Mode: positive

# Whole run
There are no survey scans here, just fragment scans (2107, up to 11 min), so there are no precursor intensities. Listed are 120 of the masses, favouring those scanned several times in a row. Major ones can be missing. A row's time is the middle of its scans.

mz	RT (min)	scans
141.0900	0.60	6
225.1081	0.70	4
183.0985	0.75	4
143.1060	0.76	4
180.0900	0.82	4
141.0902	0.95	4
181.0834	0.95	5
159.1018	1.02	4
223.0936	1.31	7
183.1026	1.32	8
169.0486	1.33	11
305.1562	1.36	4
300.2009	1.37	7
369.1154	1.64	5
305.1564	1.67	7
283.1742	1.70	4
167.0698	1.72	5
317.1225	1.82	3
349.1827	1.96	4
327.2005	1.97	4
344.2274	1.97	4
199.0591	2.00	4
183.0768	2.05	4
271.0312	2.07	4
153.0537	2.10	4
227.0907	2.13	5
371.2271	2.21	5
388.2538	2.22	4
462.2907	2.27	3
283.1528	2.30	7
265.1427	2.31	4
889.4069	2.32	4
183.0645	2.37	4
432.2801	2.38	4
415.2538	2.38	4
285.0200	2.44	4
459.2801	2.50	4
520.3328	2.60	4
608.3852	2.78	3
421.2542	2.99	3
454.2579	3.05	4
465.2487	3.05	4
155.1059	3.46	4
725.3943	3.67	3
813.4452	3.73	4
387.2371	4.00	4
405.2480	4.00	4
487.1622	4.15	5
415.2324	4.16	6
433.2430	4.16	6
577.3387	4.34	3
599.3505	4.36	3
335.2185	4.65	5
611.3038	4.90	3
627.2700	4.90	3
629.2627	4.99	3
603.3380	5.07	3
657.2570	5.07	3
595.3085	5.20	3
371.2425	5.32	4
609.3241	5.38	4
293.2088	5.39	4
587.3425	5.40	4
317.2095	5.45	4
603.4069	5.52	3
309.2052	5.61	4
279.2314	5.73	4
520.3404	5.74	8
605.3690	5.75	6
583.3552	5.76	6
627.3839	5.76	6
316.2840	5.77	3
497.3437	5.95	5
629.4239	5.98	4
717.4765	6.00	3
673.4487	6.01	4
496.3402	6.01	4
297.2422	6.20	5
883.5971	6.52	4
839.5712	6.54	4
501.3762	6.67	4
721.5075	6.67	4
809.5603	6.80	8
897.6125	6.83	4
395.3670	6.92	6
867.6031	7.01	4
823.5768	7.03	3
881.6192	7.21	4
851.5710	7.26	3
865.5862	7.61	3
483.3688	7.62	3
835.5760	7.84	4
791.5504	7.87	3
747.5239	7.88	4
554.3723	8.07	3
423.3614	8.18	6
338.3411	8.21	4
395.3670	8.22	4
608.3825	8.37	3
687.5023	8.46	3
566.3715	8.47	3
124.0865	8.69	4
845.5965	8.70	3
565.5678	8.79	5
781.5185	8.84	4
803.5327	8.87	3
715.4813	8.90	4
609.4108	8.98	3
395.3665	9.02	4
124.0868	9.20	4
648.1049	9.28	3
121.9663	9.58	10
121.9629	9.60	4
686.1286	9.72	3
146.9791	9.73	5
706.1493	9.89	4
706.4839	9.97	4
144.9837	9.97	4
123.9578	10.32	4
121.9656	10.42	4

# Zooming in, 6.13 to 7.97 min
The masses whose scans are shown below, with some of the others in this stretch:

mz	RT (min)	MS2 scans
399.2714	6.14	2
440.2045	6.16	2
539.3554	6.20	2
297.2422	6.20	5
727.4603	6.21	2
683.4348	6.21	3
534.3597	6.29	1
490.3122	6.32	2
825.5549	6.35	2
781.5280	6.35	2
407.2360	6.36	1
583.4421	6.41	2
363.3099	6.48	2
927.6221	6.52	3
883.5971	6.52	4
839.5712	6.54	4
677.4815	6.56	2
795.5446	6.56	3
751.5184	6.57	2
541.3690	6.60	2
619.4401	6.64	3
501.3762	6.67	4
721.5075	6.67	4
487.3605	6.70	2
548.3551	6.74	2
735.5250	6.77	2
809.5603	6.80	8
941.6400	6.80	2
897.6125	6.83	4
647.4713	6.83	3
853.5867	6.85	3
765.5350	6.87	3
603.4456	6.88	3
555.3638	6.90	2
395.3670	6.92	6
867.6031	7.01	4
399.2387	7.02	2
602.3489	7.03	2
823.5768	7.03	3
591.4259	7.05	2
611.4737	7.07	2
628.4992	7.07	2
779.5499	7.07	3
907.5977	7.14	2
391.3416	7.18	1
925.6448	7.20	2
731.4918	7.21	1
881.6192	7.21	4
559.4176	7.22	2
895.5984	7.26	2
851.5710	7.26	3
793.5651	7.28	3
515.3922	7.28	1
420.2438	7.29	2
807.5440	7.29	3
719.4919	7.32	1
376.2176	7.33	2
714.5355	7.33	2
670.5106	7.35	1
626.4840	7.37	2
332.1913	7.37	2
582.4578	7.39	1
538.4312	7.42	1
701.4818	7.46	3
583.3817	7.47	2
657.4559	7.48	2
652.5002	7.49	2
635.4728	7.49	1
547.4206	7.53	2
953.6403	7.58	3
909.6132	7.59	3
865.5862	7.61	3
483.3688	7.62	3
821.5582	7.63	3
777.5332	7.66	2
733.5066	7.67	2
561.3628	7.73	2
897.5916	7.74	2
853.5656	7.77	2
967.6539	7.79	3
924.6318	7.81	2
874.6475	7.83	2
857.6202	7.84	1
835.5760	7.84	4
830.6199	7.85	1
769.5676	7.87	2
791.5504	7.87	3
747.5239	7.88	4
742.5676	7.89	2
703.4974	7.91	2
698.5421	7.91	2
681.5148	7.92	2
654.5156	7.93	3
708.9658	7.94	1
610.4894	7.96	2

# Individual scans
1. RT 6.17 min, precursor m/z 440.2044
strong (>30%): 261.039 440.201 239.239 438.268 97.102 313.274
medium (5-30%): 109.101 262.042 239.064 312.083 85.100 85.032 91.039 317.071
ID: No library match. No confident formula. Low-mass fragments fit 109.101 C8H13+, 85.100 C6H13+.

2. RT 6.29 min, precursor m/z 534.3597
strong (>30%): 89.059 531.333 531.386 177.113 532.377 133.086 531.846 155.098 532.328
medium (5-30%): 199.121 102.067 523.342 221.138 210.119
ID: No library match. No confident formula. Low-mass fragments fit 133.086 C6H13O3+, 89.059 C4H9O2+.

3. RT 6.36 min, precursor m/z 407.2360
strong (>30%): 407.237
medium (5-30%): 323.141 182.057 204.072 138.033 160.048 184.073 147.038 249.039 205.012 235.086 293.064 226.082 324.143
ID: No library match. No confident formula.

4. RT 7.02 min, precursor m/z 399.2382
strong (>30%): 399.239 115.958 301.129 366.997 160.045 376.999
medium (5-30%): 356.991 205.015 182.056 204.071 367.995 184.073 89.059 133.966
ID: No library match. No confident formula. Low-mass fragments fit 89.059 C4H9O2+.

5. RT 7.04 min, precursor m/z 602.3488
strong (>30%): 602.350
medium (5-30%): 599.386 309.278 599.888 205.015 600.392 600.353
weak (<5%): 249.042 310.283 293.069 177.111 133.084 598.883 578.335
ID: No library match. No confident formula.

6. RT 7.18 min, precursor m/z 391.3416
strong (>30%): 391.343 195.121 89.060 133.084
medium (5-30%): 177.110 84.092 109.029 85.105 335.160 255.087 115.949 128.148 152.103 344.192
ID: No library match. No confident formula.

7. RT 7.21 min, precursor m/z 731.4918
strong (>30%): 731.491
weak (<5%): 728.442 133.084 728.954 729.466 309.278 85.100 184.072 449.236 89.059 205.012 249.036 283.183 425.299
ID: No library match. No confident formula. Low-mass fragments fit 89.059 C4H9O2+, 85.100 C6H13+.

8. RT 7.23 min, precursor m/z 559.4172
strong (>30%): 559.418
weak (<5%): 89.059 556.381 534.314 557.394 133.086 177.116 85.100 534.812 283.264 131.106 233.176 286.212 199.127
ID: Ion formula probably C29H60NaO8+. This scan alone may not settle the call.

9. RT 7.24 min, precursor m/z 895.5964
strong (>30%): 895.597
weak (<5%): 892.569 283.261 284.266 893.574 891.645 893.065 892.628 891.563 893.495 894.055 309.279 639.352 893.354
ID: Ion formula probably C44H88NaO16+. This ion alone may not settle the call.

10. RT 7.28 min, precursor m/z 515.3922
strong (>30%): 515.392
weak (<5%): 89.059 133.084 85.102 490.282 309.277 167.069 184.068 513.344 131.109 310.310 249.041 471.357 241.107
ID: Ion formula probably C27H56NaO7+. This scan alone may not settle the call.

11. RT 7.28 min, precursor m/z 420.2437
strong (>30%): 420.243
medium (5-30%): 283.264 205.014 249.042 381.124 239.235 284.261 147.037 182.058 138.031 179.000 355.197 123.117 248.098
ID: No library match. No confident formula. Low-mass fragments fit 123.117 C9H15+.

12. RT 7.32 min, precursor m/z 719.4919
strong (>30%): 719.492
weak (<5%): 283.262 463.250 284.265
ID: [M+Na]+ of C36H72O12; a weak lead is CCCCCCCCCCCCCCCC(=O)OCCOCCOCCOCCOCCOCCOCCOCCOCCOCCO or something close to it.
Annotated peaks: m/z 719.492 precursor; m/z 463.250 C20H40NaO10+; m/z 283.262 C18H35O2+

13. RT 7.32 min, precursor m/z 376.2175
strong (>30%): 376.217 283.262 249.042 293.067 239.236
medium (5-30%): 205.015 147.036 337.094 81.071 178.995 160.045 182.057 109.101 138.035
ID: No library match. No confident formula. Low-mass fragments fit 109.101 C8H13+.

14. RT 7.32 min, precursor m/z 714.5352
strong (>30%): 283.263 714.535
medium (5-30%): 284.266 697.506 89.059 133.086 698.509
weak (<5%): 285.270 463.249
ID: Elutes with scan 12, and the two masses fit one molecule, C36H72O12, as [M+Na]+ there and [M+NH4]+ here. [M+NH4]+ of C36H72O12; probably CCCCCCCCCCCCCCCC(=O)OCCOCCOCCOCCOCCOCCOCCOCCOCCOCCO or a near isomer.
Annotated peaks: m/z 714.535 precursor; m/z 697.506 C36H73O12+ (NH3 lost); m/z 283.263 C18H35O2+; m/z 133.086 C6H13O3+; m/z 89.059 C4H9O2+

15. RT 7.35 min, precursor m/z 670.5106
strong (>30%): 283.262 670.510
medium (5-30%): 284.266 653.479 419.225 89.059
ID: [M+NH4]+ of C34H68O11; probably CCCCCCCCCCCCCCCC(=O)OCCOCCOCCOCCOCCOCCOCCOCCOCCO or a near isomer.
Annotated peaks: m/z 670.510 precursor; m/z 653.479 C34H69O11+ (NH3 lost); m/z 283.262 C18H35O2+; m/z 89.059 C4H9O2+

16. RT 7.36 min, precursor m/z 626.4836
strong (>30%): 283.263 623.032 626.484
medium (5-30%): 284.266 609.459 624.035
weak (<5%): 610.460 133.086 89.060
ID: Ion formula probably C32H68NO10+. This ion alone may not settle the call.
Annotated peaks: m/z 626.484 precursor; m/z 283.263 C18H35O2+; m/z 133.086 C6H13O3+; m/z 89.060 C4H9O2+

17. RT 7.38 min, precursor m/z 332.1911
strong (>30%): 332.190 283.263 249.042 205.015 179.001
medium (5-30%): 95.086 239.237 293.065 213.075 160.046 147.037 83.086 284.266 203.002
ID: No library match. No confident formula.

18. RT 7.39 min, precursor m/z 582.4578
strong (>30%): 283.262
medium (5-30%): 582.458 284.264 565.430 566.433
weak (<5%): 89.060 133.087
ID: Ion formula probably C30H64NO9+. This ion alone may not settle the call.
Annotated peaks: m/z 582.458 precursor; m/z 565.430 C30H61O9+ (NH3 lost); m/z 283.262 C18H35O2+; m/z 89.060 C4H9O2+

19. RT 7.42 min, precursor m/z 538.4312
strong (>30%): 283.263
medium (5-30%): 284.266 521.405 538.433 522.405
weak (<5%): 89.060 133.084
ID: Ion formula probably C28H60NO8+. This ion alone may not settle the call.
Annotated peaks: m/z 538.433 precursor; m/z 283.263 C18H35O2+

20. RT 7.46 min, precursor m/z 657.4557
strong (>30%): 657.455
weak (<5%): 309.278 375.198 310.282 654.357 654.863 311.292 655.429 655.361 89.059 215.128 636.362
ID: Ion formula probably C34H66NaO10+. This scan alone may not settle the call.

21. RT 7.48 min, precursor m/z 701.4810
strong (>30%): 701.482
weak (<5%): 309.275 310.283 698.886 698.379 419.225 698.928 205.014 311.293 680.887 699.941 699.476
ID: Ion formula probably C36H70NaO11+.

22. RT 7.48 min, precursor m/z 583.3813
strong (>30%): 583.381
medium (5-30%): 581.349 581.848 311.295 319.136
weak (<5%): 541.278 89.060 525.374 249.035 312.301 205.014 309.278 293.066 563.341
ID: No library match. No confident formula. Low-mass fragments fit 89.060 C4H9O2+.

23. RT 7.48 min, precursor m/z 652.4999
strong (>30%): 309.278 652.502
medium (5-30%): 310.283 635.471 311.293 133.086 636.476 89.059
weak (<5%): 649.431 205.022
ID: [M+NH4]+ of C34H66O10; a weak lead is CCCCCCCCC=CCCCCCCCC(=O)OCCOCCOCCOCCOCCOCCOCCOCCO or something close to it. Class: Fatty Acyls.
Annotated peaks: m/z 652.502 precursor; m/z 635.471 C34H67O10+ (NH3 lost); m/z 311.293 C20H39O2+; m/z 309.278 C20H37O2+

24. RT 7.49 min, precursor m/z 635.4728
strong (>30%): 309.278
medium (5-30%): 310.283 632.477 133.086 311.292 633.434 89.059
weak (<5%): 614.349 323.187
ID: Elutes with scan 23, and together they fit one molecule, C34H66O10, as [M+NH4]+ there and [M+H]+ here. [M+H]+ of C34H66O10; a weak lead is CCCCCCCCC=CCCCCCCCC(=O)OCCOCCOCCOCCOCCOCCOCCOCCO or something close to it.
Annotated peaks: m/z 311.292 C20H39O2+; m/z 309.278 C20H37O2+

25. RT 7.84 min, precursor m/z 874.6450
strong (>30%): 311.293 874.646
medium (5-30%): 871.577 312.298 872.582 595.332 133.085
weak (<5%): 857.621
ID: Ion formula probably C44H92NO15+.
Chance of each structure for C44H88O15 [M+NH4]+: CCCCCCCCCCCCCCCCCC(=O)OCCOCCOCCOCCOCCOCCOCCOCCOCCOCCOCCOCCOCCO (in silico) 0.19; not listed 0.81
Annotated peaks: m/z 874.646 precursor; m/z 311.293 C20H39O2+; m/z 133.085 C6H13O3+

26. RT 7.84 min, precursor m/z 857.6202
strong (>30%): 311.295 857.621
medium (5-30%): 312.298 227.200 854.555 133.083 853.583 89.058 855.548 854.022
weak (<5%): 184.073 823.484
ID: Ion formula probably C44H89O15+. This scan alone may not settle the call.

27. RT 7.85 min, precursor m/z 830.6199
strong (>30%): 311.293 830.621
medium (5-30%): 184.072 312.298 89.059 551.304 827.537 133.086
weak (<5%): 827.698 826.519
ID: [M+NH4]+ of C42H84O14; a weak lead is CCCCCCCCCCCCCCCCCC(=O)OCCOCCOCCOCCOCCOCCOCCOCCOCCOCCOCCOCCO or something close to it. This scan alone may not settle the call.
Annotated peaks: m/z 830.621 precursor; m/z 311.293 C20H39O2+; m/z 89.059 C4H9O2+

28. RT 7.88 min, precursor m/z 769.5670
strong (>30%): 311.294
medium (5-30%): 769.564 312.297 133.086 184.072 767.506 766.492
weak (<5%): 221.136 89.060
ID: C40H81O13+; most likely C40H80O13 as [M+H]+. No structure assigned. This scan alone may not settle the call.
Chance of each structure for C40H80O13 [M+H]+: CCCCCCCCCCCCCCCCCC(=O)OCCOCCOCCOCCOCCOCCOCCOCCOCCOCCOCCO 0.38; not listed 0.62
Annotated peaks: m/z 769.564 precursor; m/z 311.294 C20H39O2+; m/z 133.086 C6H13O3+; m/z 89.060 C4H9O2+

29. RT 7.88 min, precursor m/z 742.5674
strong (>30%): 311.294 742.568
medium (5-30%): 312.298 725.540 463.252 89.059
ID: [M+NH4]+ of C38H76O12; a weak lead is CCCCCCCCCCCCCCCCCC(=O)OCCOCCOCCOCCOCCOCCOCCOCCOCCOCCO or something close to it. Class: Fatty Acyls.
Annotated peaks: m/z 742.568 precursor; m/z 725.540 C38H77O12+ (NH3 lost); m/z 311.294 C20H39O2+; m/z 89.059 C4H9O2+

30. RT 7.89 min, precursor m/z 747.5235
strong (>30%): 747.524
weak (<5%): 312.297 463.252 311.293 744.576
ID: Elutes with scan 29, and the two masses fit one molecule, C38H76O12, as [M+NH4]+ there and [M+Na]+ here. The ion is then C38H76NaO12+.

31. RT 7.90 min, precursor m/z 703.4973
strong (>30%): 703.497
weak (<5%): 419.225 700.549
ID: The ion is C36H72NaO11+. This scan alone may not settle the call.

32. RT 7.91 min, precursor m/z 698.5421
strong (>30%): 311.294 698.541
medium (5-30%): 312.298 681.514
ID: [M+NH4]+ of C36H72O11; probably CCCCCCCCCCCCCCCCCC(=O)OCCOCCOCCOCCOCCOCCOCCOCCOCCO or a near isomer.
Annotated peaks: m/z 698.541 precursor; m/z 681.514 C36H73O11+ (NH3 lost); m/z 311.294 C20H39O2+

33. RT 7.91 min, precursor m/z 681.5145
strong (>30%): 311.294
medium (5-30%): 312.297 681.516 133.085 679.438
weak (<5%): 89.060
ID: Appears at about the same time as scan 32, and together they fit one molecule, C36H72O11, as [M+NH4]+ there and [M+H]+ here. That would make the ion C36H73O11+.
Chance of each structure for C36H72O11 [M+H]+: CCCCCCCCCCCCCCCCCC(=O)OCCOCCOCCOCCOCCOCCOCCOCCOCCO 0.28; not listed 0.72
Annotated peaks: m/z 681.516 precursor; m/z 311.294 C20H39O2+; m/z 133.085 C6H13O3+; m/z 89.060 C4H9O2+

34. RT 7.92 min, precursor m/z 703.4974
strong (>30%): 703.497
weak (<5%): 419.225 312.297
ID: Appears at about the same time as scan 32, and the two masses fit one molecule, C36H72O11, as [M+NH4]+ there and [M+Na]+ here. The ion is then C36H72NaO11+.
Chance of each structure for C36H72O11 [M+Na]+: CCCCCCCCCCCCCCCCCC(=O)OCCOCCOCCOCCOCCOCCOCCOCCOCCO 0.43; not listed 0.57
Annotated peaks: m/z 703.497 precursor; m/z 419.225 C18H36NaO9+

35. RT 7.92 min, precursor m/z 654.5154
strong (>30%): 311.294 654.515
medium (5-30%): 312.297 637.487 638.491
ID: [M+NH4]+ of C34H68O10; probably CCCCCCCCCCCCCCCCCC(=O)OCCOCCOCCOCCOCCOCCOCCOCCO or a near isomer.
Annotated peaks: m/z 654.515 precursor; m/z 637.487 C34H69O10+ (NH3 lost); m/z 311.294 C20H39O2+

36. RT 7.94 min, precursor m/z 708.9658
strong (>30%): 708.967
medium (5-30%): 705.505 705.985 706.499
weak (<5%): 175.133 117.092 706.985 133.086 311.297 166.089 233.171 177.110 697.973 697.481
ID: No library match. No confident formula. Low-mass fragments fit 133.086 C6H13O3+.

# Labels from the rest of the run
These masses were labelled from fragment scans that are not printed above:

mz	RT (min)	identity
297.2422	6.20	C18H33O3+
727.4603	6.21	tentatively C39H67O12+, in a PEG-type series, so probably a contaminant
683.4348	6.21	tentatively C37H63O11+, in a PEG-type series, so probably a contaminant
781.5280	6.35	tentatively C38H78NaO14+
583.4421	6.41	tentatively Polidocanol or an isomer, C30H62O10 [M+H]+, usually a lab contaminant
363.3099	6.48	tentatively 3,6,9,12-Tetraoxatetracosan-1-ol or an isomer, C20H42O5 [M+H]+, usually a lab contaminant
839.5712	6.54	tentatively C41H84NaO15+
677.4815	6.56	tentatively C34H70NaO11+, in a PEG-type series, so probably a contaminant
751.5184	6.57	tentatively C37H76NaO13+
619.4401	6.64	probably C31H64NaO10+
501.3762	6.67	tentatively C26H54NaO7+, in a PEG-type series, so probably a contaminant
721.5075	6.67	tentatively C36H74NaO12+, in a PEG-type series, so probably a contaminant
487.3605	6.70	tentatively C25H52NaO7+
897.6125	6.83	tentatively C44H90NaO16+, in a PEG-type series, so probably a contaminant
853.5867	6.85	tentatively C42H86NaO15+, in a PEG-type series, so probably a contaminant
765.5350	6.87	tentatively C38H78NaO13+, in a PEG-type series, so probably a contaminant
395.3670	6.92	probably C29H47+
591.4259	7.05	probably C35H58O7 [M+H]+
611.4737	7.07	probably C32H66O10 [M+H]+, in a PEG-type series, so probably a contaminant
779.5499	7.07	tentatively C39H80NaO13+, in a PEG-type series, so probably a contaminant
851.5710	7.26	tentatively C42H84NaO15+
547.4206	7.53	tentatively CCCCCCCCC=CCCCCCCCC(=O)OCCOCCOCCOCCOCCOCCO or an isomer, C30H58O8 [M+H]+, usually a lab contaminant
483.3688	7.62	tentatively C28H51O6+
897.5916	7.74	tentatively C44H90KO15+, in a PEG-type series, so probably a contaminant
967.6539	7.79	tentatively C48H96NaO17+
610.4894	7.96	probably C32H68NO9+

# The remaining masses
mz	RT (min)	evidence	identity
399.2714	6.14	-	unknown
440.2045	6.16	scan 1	unknown
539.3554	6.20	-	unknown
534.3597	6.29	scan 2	unknown
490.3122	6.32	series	likely a PEG-type polymer or detergent, one of a series 44.026 Da apart in neutral mass
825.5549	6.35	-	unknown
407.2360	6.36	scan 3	unknown
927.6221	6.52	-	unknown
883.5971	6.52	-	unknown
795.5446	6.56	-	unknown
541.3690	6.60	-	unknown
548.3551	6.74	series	likely a PEG-type polymer or detergent, one of a series 44.026 Da apart in neutral mass
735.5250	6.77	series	likely a PEG-type polymer or detergent, one of a series 44.026 Da apart in neutral mass
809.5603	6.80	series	likely a PEG-type polymer or detergent, one of a series 44.026 Da apart in neutral mass
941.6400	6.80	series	likely a PEG-type polymer or detergent, one of a series 44.026 Da apart in neutral mass
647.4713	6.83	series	likely a PEG-type polymer or detergent, one of a series 44.026 Da apart in neutral mass
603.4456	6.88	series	likely a PEG-type polymer or detergent, one of a series 44.026 Da apart in neutral mass
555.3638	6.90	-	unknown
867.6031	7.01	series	likely a PEG-type polymer or detergent, one of a series 44.026 Da apart in neutral mass
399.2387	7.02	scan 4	unknown
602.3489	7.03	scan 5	unknown
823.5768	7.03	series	likely a PEG-type polymer or detergent, one of a series 44.026 Da apart in neutral mass
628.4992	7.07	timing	probably [M+NH4]+ of the molecule that gives 611.4737 (C32H66O10), in a PEG-type series, so probably a contaminant
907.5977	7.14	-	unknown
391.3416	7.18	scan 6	unknown
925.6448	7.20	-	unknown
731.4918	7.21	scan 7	unknown
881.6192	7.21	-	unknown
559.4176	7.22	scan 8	tentatively C29H60NaO8+, in a PEG-type series, so probably a contaminant
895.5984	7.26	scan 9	tentatively C44H88NaO16+
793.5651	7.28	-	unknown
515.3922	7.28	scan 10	tentatively C27H56NaO7+, in a PEG-type series, so probably a contaminant
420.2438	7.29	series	likely a PEG-type polymer or detergent, one of a series 44.026 Da apart in neutral mass
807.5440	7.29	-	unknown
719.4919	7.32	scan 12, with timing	probably [M+Na]+ of the molecule that gives 714.5355 (C36H72O12), usually a lab contaminant
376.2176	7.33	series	likely a PEG-type polymer or detergent, one of a series 44.026 Da apart in neutral mass
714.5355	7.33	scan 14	likely CCCCCCCCCCCCCCCC(=O)OCCOCCOCCOCCOCCOCCOCCOCCOCCOCCO or an isomer, C36H72O12 [M+NH4]+, usually a lab contaminant
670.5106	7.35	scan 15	likely CCCCCCCCCCCCCCCC(=O)OCCOCCOCCOCCOCCOCCOCCOCCOCCO or an isomer, C34H68O11 [M+NH4]+, usually a lab contaminant
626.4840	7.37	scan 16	tentatively C32H68NO10+, in a PEG-type series, so probably a contaminant
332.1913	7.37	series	likely a PEG-type polymer or detergent, one of a series 44.026 Da apart in neutral mass
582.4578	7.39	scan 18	tentatively C30H64NO9+, in a PEG-type series, so probably a contaminant
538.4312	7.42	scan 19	tentatively C28H60NO8+, in a PEG-type series, so probably a contaminant
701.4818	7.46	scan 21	tentatively C36H70NaO11+
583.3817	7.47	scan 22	unknown
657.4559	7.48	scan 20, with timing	probably [M+Na]+ of the molecule that gives 635.4728 (C34H66O10), usually a lab contaminant
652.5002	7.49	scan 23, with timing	probably [M+NH4]+ of the molecule that gives 635.4728 (C34H66O10), usually a lab contaminant
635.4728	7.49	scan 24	tentatively CCCCCCCCC=CCCCCCCCC(=O)OCCOCCOCCOCCOCCOCCOCCOCCO or an isomer, C34H66O10 [M+H]+, usually a lab contaminant
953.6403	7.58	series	likely a PEG-type polymer or detergent, one of a series 44.026 Da apart in neutral mass
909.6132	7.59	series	likely a PEG-type polymer or detergent, one of a series 44.026 Da apart in neutral mass
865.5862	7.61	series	likely a PEG-type polymer or detergent, one of a series 44.026 Da apart in neutral mass
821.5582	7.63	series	likely a PEG-type polymer or detergent, one of a series 44.026 Da apart in neutral mass
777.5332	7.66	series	likely a PEG-type polymer or detergent, one of a series 44.026 Da apart in neutral mass
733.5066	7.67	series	likely a PEG-type polymer or detergent, one of a series 44.026 Da apart in neutral mass
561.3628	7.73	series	likely a PEG-type polymer or detergent, one of a series 44.026 Da apart in neutral mass
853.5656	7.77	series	likely a PEG-type polymer or detergent, one of a series 44.026 Da apart in neutral mass
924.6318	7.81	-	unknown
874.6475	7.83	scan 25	tentatively C44H92NO15+
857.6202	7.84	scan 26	tentatively C44H89O15+
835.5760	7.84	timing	probably [M+Na]+ of the molecule that gives 830.6199 (C42H84O14), usually a lab contaminant
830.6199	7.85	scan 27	tentatively CCCCCCCCCCCCCCCCCC(=O)OCCOCCOCCOCCOCCOCCOCCOCCOCCOCCOCCOCCO or an isomer, C42H84O14 [M+NH4]+, usually a lab contaminant
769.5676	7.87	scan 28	probably C40H80O13 [M+H]+
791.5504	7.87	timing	probably [M+Na]+ of the molecule that gives 769.5676 (C40H80O13)
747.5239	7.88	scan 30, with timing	probably [M+Na]+ of the molecule that gives 742.5676 (C38H76O12), usually a lab contaminant
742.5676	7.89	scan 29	tentatively CCCCCCCCCCCCCCCCCC(=O)OCCOCCOCCOCCOCCOCCOCCOCCOCCOCCO or an isomer, C38H76O12 [M+NH4]+, usually a lab contaminant
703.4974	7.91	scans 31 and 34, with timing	probably [M+Na]+ of the molecule that gives 698.5421 (C36H72O11), usually a lab contaminant
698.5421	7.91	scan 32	likely CCCCCCCCCCCCCCCCCC(=O)OCCOCCOCCOCCOCCOCCOCCOCCOCCO or an isomer, C36H72O11 [M+NH4]+, usually a lab contaminant
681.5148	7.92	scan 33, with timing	probably [M+H]+ of the molecule that gives 698.5421 (C36H72O11), usually a lab contaminant
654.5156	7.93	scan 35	likely CCCCCCCCCCCCCCCCCC(=O)OCCOCCOCCOCCOCCOCCOCCOCCO or an isomer, C34H68O10 [M+NH4]+, usually a lab contaminant
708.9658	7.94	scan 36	unknown

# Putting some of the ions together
- At 7.07 min, 2 masses probably come from one molecule, C32H66O10, in a PEG-type series, so probably a contaminant: 611.4737 [M+H]+ and 628.4992 [M+NH4]+.
- At 7.33 min, 2 masses probably come from one molecule, likely CCCCCCCCCCCCCCCC(=O)OCCOCCOCCOCCOCCOCCOCCOCCOCCOCCO or an isomer (C36H72O12), usually a lab contaminant: 714.5355 [M+NH4]+ and 719.4919 [M+Na]+.
- At 7.49 min, 3 masses probably come from one molecule, tentatively CCCCCCCCC=CCCCCCCCC(=O)OCCOCCOCCOCCOCCOCCOCCOCCO or an isomer (C34H66O10), usually a lab contaminant: 635.4728 [M+H]+, 657.4559 [M+Na]+ and 652.5002 [M+NH4]+.
- At 7.85 min, 2 masses probably come from one molecule, tentatively CCCCCCCCCCCCCCCCCC(=O)OCCOCCOCCOCCOCCOCCOCCOCCOCCOCCOCCOCCO or an isomer (C42H84O14), usually a lab contaminant: 830.6199 [M+NH4]+ and 835.5760 [M+Na]+.
- At 7.87 min, 2 masses probably come from one molecule, C40H80O13: 769.5676 [M+H]+ and 791.5504 [M+Na]+.
- At 7.89 min, 2 masses probably come from one molecule, tentatively CCCCCCCCCCCCCCCCCC(=O)OCCOCCOCCOCCOCCOCCOCCOCCOCCOCCO or an isomer (C38H76O12), usually a lab contaminant: 742.5676 [M+NH4]+ and 747.5239 [M+Na]+.
- At 7.91 min, 3 masses probably come from one molecule, likely CCCCCCCCCCCCCCCCCC(=O)OCCOCCOCCOCCOCCOCCOCCOCCOCCO or an isomer (C36H72O11), usually a lab contaminant: 698.5421 [M+NH4]+, 681.5148 [M+H]+ and 703.4974 [M+Na]+.